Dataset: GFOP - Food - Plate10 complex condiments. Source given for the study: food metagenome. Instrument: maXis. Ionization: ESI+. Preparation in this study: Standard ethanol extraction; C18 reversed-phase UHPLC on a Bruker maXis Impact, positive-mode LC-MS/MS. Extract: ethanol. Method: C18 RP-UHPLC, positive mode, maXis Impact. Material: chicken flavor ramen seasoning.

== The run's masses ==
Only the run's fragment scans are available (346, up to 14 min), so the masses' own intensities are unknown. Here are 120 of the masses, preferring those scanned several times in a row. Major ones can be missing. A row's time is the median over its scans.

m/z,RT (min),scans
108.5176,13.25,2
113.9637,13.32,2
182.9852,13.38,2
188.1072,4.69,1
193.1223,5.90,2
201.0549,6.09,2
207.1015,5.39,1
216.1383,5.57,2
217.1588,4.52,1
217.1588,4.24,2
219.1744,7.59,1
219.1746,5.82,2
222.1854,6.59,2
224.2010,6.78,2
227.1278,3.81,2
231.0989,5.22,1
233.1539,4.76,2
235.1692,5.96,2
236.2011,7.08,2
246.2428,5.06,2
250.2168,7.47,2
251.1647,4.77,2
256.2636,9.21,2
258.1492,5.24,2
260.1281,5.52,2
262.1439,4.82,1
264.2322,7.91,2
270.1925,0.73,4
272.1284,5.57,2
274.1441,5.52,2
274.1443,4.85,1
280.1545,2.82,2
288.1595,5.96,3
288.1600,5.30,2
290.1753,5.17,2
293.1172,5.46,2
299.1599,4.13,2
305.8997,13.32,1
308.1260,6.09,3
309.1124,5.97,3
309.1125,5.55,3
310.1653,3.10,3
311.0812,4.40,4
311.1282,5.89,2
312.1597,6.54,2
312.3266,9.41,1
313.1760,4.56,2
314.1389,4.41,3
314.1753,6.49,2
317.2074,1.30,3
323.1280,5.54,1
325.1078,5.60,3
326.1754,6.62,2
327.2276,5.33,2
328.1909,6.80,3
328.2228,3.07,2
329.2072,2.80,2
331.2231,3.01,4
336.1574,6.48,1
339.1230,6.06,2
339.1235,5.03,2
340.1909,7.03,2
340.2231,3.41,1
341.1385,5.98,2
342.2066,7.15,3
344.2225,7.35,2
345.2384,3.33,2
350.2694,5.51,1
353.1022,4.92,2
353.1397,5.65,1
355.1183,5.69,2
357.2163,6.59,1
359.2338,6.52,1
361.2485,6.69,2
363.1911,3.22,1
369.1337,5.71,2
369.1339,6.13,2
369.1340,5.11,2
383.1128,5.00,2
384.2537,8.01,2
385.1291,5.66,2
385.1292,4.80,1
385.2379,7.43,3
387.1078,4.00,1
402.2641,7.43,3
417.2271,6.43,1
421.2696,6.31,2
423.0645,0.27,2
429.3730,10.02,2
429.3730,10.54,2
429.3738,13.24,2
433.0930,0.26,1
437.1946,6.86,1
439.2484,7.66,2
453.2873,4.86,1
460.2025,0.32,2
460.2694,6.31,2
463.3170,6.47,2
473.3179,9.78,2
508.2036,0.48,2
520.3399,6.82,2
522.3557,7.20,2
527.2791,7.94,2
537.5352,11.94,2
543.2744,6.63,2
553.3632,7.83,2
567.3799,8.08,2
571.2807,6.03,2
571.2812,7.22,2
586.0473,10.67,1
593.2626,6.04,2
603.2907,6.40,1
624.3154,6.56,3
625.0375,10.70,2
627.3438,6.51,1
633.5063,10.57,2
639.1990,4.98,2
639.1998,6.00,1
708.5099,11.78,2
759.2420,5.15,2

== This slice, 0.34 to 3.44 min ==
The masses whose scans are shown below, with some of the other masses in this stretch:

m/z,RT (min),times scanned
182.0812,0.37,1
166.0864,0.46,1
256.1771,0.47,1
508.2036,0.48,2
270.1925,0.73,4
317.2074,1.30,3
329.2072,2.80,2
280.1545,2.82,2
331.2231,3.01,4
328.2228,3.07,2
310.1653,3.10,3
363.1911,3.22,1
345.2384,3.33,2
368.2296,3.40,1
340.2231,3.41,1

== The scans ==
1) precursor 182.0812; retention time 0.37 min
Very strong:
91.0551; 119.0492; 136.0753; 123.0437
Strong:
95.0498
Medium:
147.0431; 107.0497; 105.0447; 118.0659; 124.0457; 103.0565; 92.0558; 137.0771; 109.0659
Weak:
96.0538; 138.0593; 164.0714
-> Neutral formula C9H11NO3 ([M+H]+); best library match Tyrosine, SMILES NC(Cc1ccc(O)cc1)C(=O)O. Class: Organic acids and derivatives > Carboxylic acids and derivatives.
Peak assignments:
- 91.0551 = C7H7+ benzyl/tropylium
- 95.0498 = C6H7O+ (*c1ccc(O)cc1)
- 107.0497 = C7H7O+ hydroxybenzyl
- 118.0659 = C8H8N+ (loss of CH2O2 + H2O)
- 119.0492 = C8H7O+ (loss of CH5NO2)
- 123.0437 = C7H7O2+ (loss of C2H5NO)
- 136.0753 = C8H10NO+ tyrosine immonium
- 147.0431 = C9H7O2+ (loss of H2O + NH3)

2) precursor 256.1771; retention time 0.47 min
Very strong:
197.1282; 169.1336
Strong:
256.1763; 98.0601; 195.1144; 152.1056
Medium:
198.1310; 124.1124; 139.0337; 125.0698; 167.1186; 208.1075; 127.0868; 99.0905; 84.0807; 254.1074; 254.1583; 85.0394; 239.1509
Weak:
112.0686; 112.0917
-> Likely formula C11H21N5O2 ([M+H]+, ion C11H22N5O2+). Likely class: Carboxylic acids and derivatives.
Ranked candidates for C11H21N5O2 [M+H]+:
- 0.17 CC(C)C1NC(=O)C(CCCNC(=N)N)NC1=O (in silico)
- 0.83 not listed
Peak assignments:
- 84.0807 = C5H10N+ (loss of C6H12N4O2)
- 85.0394 = C3H5N2O+ (loss of C8H17N3O)
- 98.0601 = C5H8NO+ (loss of C6H14N4O)
- 124.1124 = C8H14N+ (loss of C3H8N4O2)
- 127.0868 = C6H11N2O+ (loss of C5H11N3O)
- 152.1056 = C7H12N4+•
- 167.1186 = C9H15N2O+ (loss of C2H7N3O)
- 169.1336 = C9H17N2O+ (loss of C2H5N3O)
- 197.1282 = C10H17N2O2+ (loss of CH5N3)
- 239.1509 = C11H19N4O2+ (loss of NH3)
- 256.1763 = C11H22N5O2+ (precursor)

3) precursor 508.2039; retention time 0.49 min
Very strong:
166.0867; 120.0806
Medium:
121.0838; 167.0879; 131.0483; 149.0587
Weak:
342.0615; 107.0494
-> Fragments with one fitting formula: 166.0867 C9H12NO2+, 120.0806 C8H10N+.

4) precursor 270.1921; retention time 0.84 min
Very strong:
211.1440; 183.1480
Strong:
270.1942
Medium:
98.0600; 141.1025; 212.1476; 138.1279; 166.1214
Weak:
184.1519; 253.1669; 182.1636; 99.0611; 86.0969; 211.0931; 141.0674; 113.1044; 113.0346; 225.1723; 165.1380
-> Likely formula C12H23N5O2 ([M+H]+, ion C12H24N5O2+). Likely class: Carboxylic acids and derivatives.
Ranked candidates for C12H23N5O2 [M+H]+:
- 0.44 cyclo(L-Leu-Arg), CC(C)CC1NC(=O)C(CCCNC(=N)N)NC1=O
- 0.07 CCC(C)C1NC(=O)C(CCCNC(=N)N)NC1=O (in silico)
- 0.49 not listed
Peak assignments:
- 98.0600 = C5H8NO+ (loss of C7H16N4O)
- 138.1279 = C9H16N+ (loss of C3H8N4O2)
- 141.1025 = C7H13N2O+ (loss of C5H11N3O)
- 211.1440 = C11H19N2O2+ (loss of CH5N3)
- 270.1942 = C12H24N5O2+ (precursor)

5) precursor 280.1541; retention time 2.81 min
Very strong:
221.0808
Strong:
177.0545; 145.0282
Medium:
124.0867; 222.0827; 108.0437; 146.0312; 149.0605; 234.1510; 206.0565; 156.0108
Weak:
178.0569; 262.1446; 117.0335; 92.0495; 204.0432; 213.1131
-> [M]+ of C15H22NO4, probably Feruloylcholine, COc1cc(C=CC(=O)OCC[N+](C)(C)C)ccc1O. Likely class: Cinnamic acids and derivatives.
Ranked candidates for C15H22NO4 [M]+:
- 0.76 Feruloylcholine, COc1cc(C=CC(=O)OCC[N+](C)(C)C)ccc1O
- 0.05 COc1ccc(C=CC(=O)OCC[N+](C)(C)C)cc1O
- 0.19 not listed
Peak assignments:
- 108.0437 = C6H6NO+ (loss of C9H16O3)
- 117.0335 = C8H5O+ (loss of C7H17NO3)
- 145.0282 = C9H5O2+
- 149.0605 = C9H9O2+ (*C=Cc1ccc(O)c(OC)c1)
- 177.0545 = C10H9O3+ feruloyl acylium
- 221.0808 = C12H13O4+ (*CCOC(=O)C=Cc1ccc(O)c(OC)c1)

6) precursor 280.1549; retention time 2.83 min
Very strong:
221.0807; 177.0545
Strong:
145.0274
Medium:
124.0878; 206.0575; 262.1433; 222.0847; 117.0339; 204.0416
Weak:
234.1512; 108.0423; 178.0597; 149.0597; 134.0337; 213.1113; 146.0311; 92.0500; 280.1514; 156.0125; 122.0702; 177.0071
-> [M]+ of C15H22NO4, probably Feruloylcholine, COc1cc(C=CC(=O)OCC[N+](C)(C)C)ccc1O. Likely class: Cinnamic acids and derivatives.
Ranked candidates for C15H22NO4 [M]+:
- 0.76 Feruloylcholine, COc1cc(C=CC(=O)OCC[N+](C)(C)C)ccc1O
- 0.05 COc1ccc(C=CC(=O)OCC[N+](C)(C)C)cc1O
- 0.19 not listed
Peak assignments:
- 117.0339 = C8H5O+ (loss of C7H17NO3)
- 145.0274 = C9H5O2+
- 177.0545 = C10H9O3+ feruloyl acylium
- 206.0575 = C11H10O4+•
- 221.0807 = C12H13O4+ (*CCOC(=O)C=Cc1ccc(O)c(OC)c1)
- 262.1433 = C15H20NO3+ (loss of H2O)
- 280.1514 = C15H22NO4+ (precursor)

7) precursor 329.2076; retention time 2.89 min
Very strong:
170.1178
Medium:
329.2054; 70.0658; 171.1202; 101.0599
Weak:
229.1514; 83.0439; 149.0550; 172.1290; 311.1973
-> Ion formula probably C16H29N2O5+. This ion alone may not settle the call.
Peak assignments:
- 70.0658 = C4H8N+
- 101.0599 = C5H9O2+
- 170.1178 = C9H16NO2+ (loss of C7H13NO3)
- 329.2054 = C16H29N2O5+ (precursor)

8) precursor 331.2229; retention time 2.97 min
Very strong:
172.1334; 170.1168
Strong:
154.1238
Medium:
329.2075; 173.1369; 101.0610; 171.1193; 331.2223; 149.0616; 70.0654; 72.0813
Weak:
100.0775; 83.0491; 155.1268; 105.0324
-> Likely formula C16H30N2O5 ([M+H]+, ion C16H31N2O5+). Likely class: Carboxylic acids and derivatives. A better scan would help confirm this.
Peak assignments:
- 70.0654 = C4H8N+
- 72.0813 = C4H10N+
- 170.1168 = C9H16NO2+ (loss of C7H15NO3)
- 172.1334 = C9H18NO2+ (loss of C7H13NO3)
- 331.2223 = C16H31N2O5+ (precursor)

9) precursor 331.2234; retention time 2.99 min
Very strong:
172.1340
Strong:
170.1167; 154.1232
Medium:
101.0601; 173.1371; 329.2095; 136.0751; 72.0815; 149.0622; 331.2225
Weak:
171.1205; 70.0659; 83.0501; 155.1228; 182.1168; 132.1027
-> Likely formula C16H30N2O5 ([M+H]+, ion C16H31N2O5+). Likely class: Carboxylic acids and derivatives. A better scan would help confirm this.
Peak assignments:
- 72.0815 = C4H10N+
- 101.0601 = C5H9O2+
- 136.0751 = C8H10NO+
- 154.1232 = C9H16NO+ (loss of C7H15NO4)
- 170.1167 = C9H16NO2+ (loss of C7H15NO3)
- 172.1340 = C9H18NO2+ (loss of C7H13NO3)
- 331.2225 = C16H31N2O5+ (precursor)

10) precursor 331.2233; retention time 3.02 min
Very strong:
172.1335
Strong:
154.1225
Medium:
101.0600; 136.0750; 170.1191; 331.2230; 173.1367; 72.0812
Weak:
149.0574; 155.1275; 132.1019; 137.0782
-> Likely formula C16H30N2O5 ([M+H]+, ion C16H31N2O5+). Likely class: Carboxylic acids and derivatives. A better scan would help confirm this.
Peak assignments:
- 72.0812 = C4H10N+
- 101.0600 = C5H9O2+
- 136.0750 = C8H10NO+
- 154.1225 = C9H16NO+ (loss of C7H15NO4)
- 172.1335 = C9H18NO2+ (loss of C7H13NO3)
- 331.2230 = C16H31N2O5+ (precursor)

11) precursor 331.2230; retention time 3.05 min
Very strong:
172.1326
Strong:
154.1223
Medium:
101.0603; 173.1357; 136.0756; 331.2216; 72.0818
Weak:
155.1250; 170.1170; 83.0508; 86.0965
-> Likely formula C16H30N2O5 ([M+H]+, ion C16H31N2O5+). Likely class: Carboxylic acids and derivatives.
Peak assignments:
- 101.0603 = C5H9O2+
- 136.0756 = C8H10NO+
- 154.1223 = C9H16NO+ (loss of C7H15NO4)
- 172.1326 = C9H18NO2+ (loss of C7H13NO3)
- 331.2216 = C16H31N2O5+ (precursor)

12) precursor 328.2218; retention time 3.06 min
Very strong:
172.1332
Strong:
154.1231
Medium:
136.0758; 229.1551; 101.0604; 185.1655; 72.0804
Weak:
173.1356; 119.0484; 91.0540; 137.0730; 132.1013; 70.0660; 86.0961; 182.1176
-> Fragments with one fitting formula: 172.1332 C9H18NO2+, 154.1231 C9H16NO+, 136.0758 C8H10NO+, 72.0804 C4H10N+.

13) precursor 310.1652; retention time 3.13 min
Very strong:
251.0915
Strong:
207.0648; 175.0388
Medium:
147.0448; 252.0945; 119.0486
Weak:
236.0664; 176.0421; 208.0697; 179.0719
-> Level 2: Sinapine | C16H24NO5 | [M]+ | COc1cc(C=CC(=O)OCC[N+](C)(C)C)cc(OC)c1O. Compound class: Cinnamic acids and derivatives.
Peak assignments:
- 119.0486 = C8H7O+ (loss of C8H17NO4)
- 147.0448 = C9H7O2+ coumaroyl acylium
- 207.0648 = C11H11O4+ (*C(=O)C=Cc1cc(OC)c(O)c(OC)c1)
- 251.0915 = C13H15O5+ (*CCOC(=O)C=Cc1cc(OC)c(O)c(OC)c1)

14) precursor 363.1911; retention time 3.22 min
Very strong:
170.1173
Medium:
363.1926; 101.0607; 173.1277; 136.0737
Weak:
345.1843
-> Fragments with one fitting formula: 170.1173 C9H16NO2+. Tentative formulas, best first: C19H27N2O5+ 0.39.

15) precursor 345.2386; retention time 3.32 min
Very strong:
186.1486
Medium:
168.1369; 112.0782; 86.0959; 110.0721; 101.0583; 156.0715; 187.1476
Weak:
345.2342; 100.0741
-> Likely formula C17H32N2O5 ([M+H]+, ion C17H33N2O5+). Likely class: Carboxylic acids and derivatives.
Peak assignments:
- 86.0959 = C5H12N+
- 186.1486 = C10H20NO2+ (loss of C7H13NO3)
- 187.1476 = C14H19+
- 345.2342 = C17H33N2O5+ (precursor)

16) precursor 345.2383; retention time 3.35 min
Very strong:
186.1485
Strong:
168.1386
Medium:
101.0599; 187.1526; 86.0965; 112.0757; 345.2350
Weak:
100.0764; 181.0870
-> Likely formula C17H32N2O5 ([M+H]+, ion C17H33N2O5+). Likely class: Carboxylic acids and derivatives.
Peak assignments:
- 86.0965 = C5H12N+
- 101.0599 = C5H9O2+
- 112.0757 = C6H10NO+
- 168.1386 = C10H18NO+ (loss of C7H15NO4)
- 186.1485 = C10H20NO2+ (loss of C7H13NO3)
- 345.2350 = C17H33N2O5+ (precursor)

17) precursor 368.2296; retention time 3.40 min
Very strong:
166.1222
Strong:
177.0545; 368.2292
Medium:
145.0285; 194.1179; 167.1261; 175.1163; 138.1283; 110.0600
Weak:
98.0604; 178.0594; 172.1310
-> Ion formula probably C17H30N5O4+.
Ranked candidates for C17H29N5O4 [M+H]+:
- 0.16 N=C(N)NCCCC(NC(=O)CN1CC2(CCCCC2)CC1=O)C(=O)O (in silico)
- 0.84 not listed
Peak assignments:
- 98.0604 = C5H8NO+
- 110.0600 = C6H8NO+
- 138.1283 = C9H16N+
- 145.0285 = C9H5O2+
- 166.1222 = C10H16NO+
- 177.0545 = C10H9O3+ (loss of C7H21N5O)
- 194.1179 = C11H16NO2+ (loss of C6H14N4O2)
- 368.2292 = C17H30N5O4+ (precursor)

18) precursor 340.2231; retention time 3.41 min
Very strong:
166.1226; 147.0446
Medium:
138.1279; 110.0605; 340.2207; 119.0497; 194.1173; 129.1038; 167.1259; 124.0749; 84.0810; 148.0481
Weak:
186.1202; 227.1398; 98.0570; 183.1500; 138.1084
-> Fragments with one fitting formula: 166.1226 C10H16NO+, 138.1279 C9H16N+, 110.0605 C6H8NO+, 84.0810 C5H10N+.

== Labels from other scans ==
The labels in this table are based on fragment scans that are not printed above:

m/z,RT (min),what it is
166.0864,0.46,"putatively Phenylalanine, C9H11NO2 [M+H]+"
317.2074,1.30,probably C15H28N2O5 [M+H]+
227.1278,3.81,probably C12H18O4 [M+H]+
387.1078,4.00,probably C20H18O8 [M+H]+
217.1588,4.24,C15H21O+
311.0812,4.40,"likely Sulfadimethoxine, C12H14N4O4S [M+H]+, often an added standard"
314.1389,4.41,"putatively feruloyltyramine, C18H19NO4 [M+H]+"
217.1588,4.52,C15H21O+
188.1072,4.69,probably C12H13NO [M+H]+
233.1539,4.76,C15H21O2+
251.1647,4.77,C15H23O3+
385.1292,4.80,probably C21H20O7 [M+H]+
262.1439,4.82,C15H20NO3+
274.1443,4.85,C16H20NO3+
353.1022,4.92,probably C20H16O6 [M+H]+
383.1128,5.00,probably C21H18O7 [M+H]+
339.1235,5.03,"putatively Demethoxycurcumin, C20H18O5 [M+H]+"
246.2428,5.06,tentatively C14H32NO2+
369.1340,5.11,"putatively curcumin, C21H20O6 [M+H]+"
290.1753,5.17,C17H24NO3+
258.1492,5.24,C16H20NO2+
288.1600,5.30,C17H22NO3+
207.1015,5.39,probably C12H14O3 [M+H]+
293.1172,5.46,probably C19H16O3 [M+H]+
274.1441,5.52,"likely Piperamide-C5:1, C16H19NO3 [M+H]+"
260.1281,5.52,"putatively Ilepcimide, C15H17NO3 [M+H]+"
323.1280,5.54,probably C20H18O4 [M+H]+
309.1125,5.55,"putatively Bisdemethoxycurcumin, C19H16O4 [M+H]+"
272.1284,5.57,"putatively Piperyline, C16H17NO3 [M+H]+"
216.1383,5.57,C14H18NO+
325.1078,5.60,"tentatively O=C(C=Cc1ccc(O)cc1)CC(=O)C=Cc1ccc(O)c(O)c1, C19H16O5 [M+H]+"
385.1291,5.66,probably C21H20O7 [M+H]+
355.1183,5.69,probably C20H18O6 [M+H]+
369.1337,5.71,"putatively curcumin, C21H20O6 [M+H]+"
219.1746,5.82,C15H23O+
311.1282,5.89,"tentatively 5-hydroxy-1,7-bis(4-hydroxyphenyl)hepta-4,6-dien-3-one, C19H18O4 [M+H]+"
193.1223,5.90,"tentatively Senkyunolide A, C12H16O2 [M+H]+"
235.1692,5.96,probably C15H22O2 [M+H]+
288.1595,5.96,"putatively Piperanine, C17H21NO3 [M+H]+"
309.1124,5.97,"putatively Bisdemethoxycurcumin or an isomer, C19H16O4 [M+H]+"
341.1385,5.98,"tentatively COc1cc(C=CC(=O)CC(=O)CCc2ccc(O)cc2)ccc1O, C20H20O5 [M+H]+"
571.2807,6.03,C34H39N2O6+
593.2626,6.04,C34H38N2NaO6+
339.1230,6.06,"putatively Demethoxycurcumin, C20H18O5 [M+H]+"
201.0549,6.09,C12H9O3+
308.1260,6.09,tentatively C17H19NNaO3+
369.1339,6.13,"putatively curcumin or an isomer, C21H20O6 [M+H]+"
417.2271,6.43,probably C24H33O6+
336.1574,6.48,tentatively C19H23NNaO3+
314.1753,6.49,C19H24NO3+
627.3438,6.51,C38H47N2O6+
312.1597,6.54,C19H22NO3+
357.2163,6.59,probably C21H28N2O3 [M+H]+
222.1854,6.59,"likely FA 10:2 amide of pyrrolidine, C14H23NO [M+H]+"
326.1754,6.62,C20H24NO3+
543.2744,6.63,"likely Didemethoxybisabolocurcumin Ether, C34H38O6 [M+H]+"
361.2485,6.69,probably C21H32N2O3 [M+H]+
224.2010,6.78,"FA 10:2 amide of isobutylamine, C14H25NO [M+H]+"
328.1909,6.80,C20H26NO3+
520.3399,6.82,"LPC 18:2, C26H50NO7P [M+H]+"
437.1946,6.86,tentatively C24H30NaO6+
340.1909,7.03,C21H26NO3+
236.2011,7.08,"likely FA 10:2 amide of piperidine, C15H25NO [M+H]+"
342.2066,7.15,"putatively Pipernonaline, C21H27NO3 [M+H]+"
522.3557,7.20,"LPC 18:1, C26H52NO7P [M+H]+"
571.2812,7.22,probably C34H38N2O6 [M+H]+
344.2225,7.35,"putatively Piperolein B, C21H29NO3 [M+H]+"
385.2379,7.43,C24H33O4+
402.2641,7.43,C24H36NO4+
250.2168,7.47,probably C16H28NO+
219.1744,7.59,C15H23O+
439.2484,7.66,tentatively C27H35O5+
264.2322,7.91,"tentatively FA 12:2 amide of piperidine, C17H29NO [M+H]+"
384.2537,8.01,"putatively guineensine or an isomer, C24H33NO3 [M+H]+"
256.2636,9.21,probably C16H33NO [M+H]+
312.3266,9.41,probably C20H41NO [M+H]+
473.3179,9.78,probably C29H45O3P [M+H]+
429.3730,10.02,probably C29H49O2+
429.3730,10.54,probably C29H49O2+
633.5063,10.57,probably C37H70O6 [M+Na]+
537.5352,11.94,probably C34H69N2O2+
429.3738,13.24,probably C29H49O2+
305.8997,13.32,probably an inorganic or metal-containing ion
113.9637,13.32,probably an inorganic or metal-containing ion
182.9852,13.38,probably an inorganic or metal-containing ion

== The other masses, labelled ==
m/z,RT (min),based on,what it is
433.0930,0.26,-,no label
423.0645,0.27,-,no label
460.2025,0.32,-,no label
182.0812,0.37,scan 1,"putatively Tyrosine, C9H11NO3 [M+H]+"
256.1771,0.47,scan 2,probably C11H21N5O2 [M+H]+
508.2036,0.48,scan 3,no label
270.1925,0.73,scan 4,probably C12H23N5O2 [M+H]+
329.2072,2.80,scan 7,tentatively C16H29N2O5+
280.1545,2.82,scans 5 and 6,"likely Feruloylcholine, C15H22NO4 [M]+"
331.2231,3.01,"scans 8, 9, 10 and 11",probably C16H30N2O5 [M+H]+
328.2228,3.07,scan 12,no label
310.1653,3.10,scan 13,"putatively Sinapine, C16H24NO5 [M]+"
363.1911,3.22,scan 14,no label
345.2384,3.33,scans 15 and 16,probably C17H32N2O5 [M+H]+
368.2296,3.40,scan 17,tentatively C17H30N5O4+
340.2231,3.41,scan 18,no label
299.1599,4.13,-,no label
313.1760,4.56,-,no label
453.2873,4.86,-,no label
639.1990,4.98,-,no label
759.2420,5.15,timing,probably [2M+Na]+ of the molecule that gives 369.1340 (putatively curcumin)
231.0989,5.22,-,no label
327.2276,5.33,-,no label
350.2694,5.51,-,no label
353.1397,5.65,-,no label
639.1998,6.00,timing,probably [2M+Na]+ of the molecule that gives 309.1124 (putatively Bisdemethoxycurcumin or an isomer)
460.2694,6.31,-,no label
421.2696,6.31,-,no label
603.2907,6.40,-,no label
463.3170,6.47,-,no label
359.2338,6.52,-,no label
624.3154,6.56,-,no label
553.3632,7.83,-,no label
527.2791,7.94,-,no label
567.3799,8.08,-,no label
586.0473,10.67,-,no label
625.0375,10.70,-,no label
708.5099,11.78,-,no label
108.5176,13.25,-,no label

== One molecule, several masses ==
- At 5.11 min, 2 masses probably come from one molecule, putatively curcumin (C21H20O6): 369.1340 [M+H]+ and 759.2420 [2M+Na]+.
- At 5.97 min, 2 masses probably come from one molecule, putatively Bisdemethoxycurcumin or an isomer (C19H16O4): 309.1124 [M+H]+ and 639.1998 [2M+Na]+.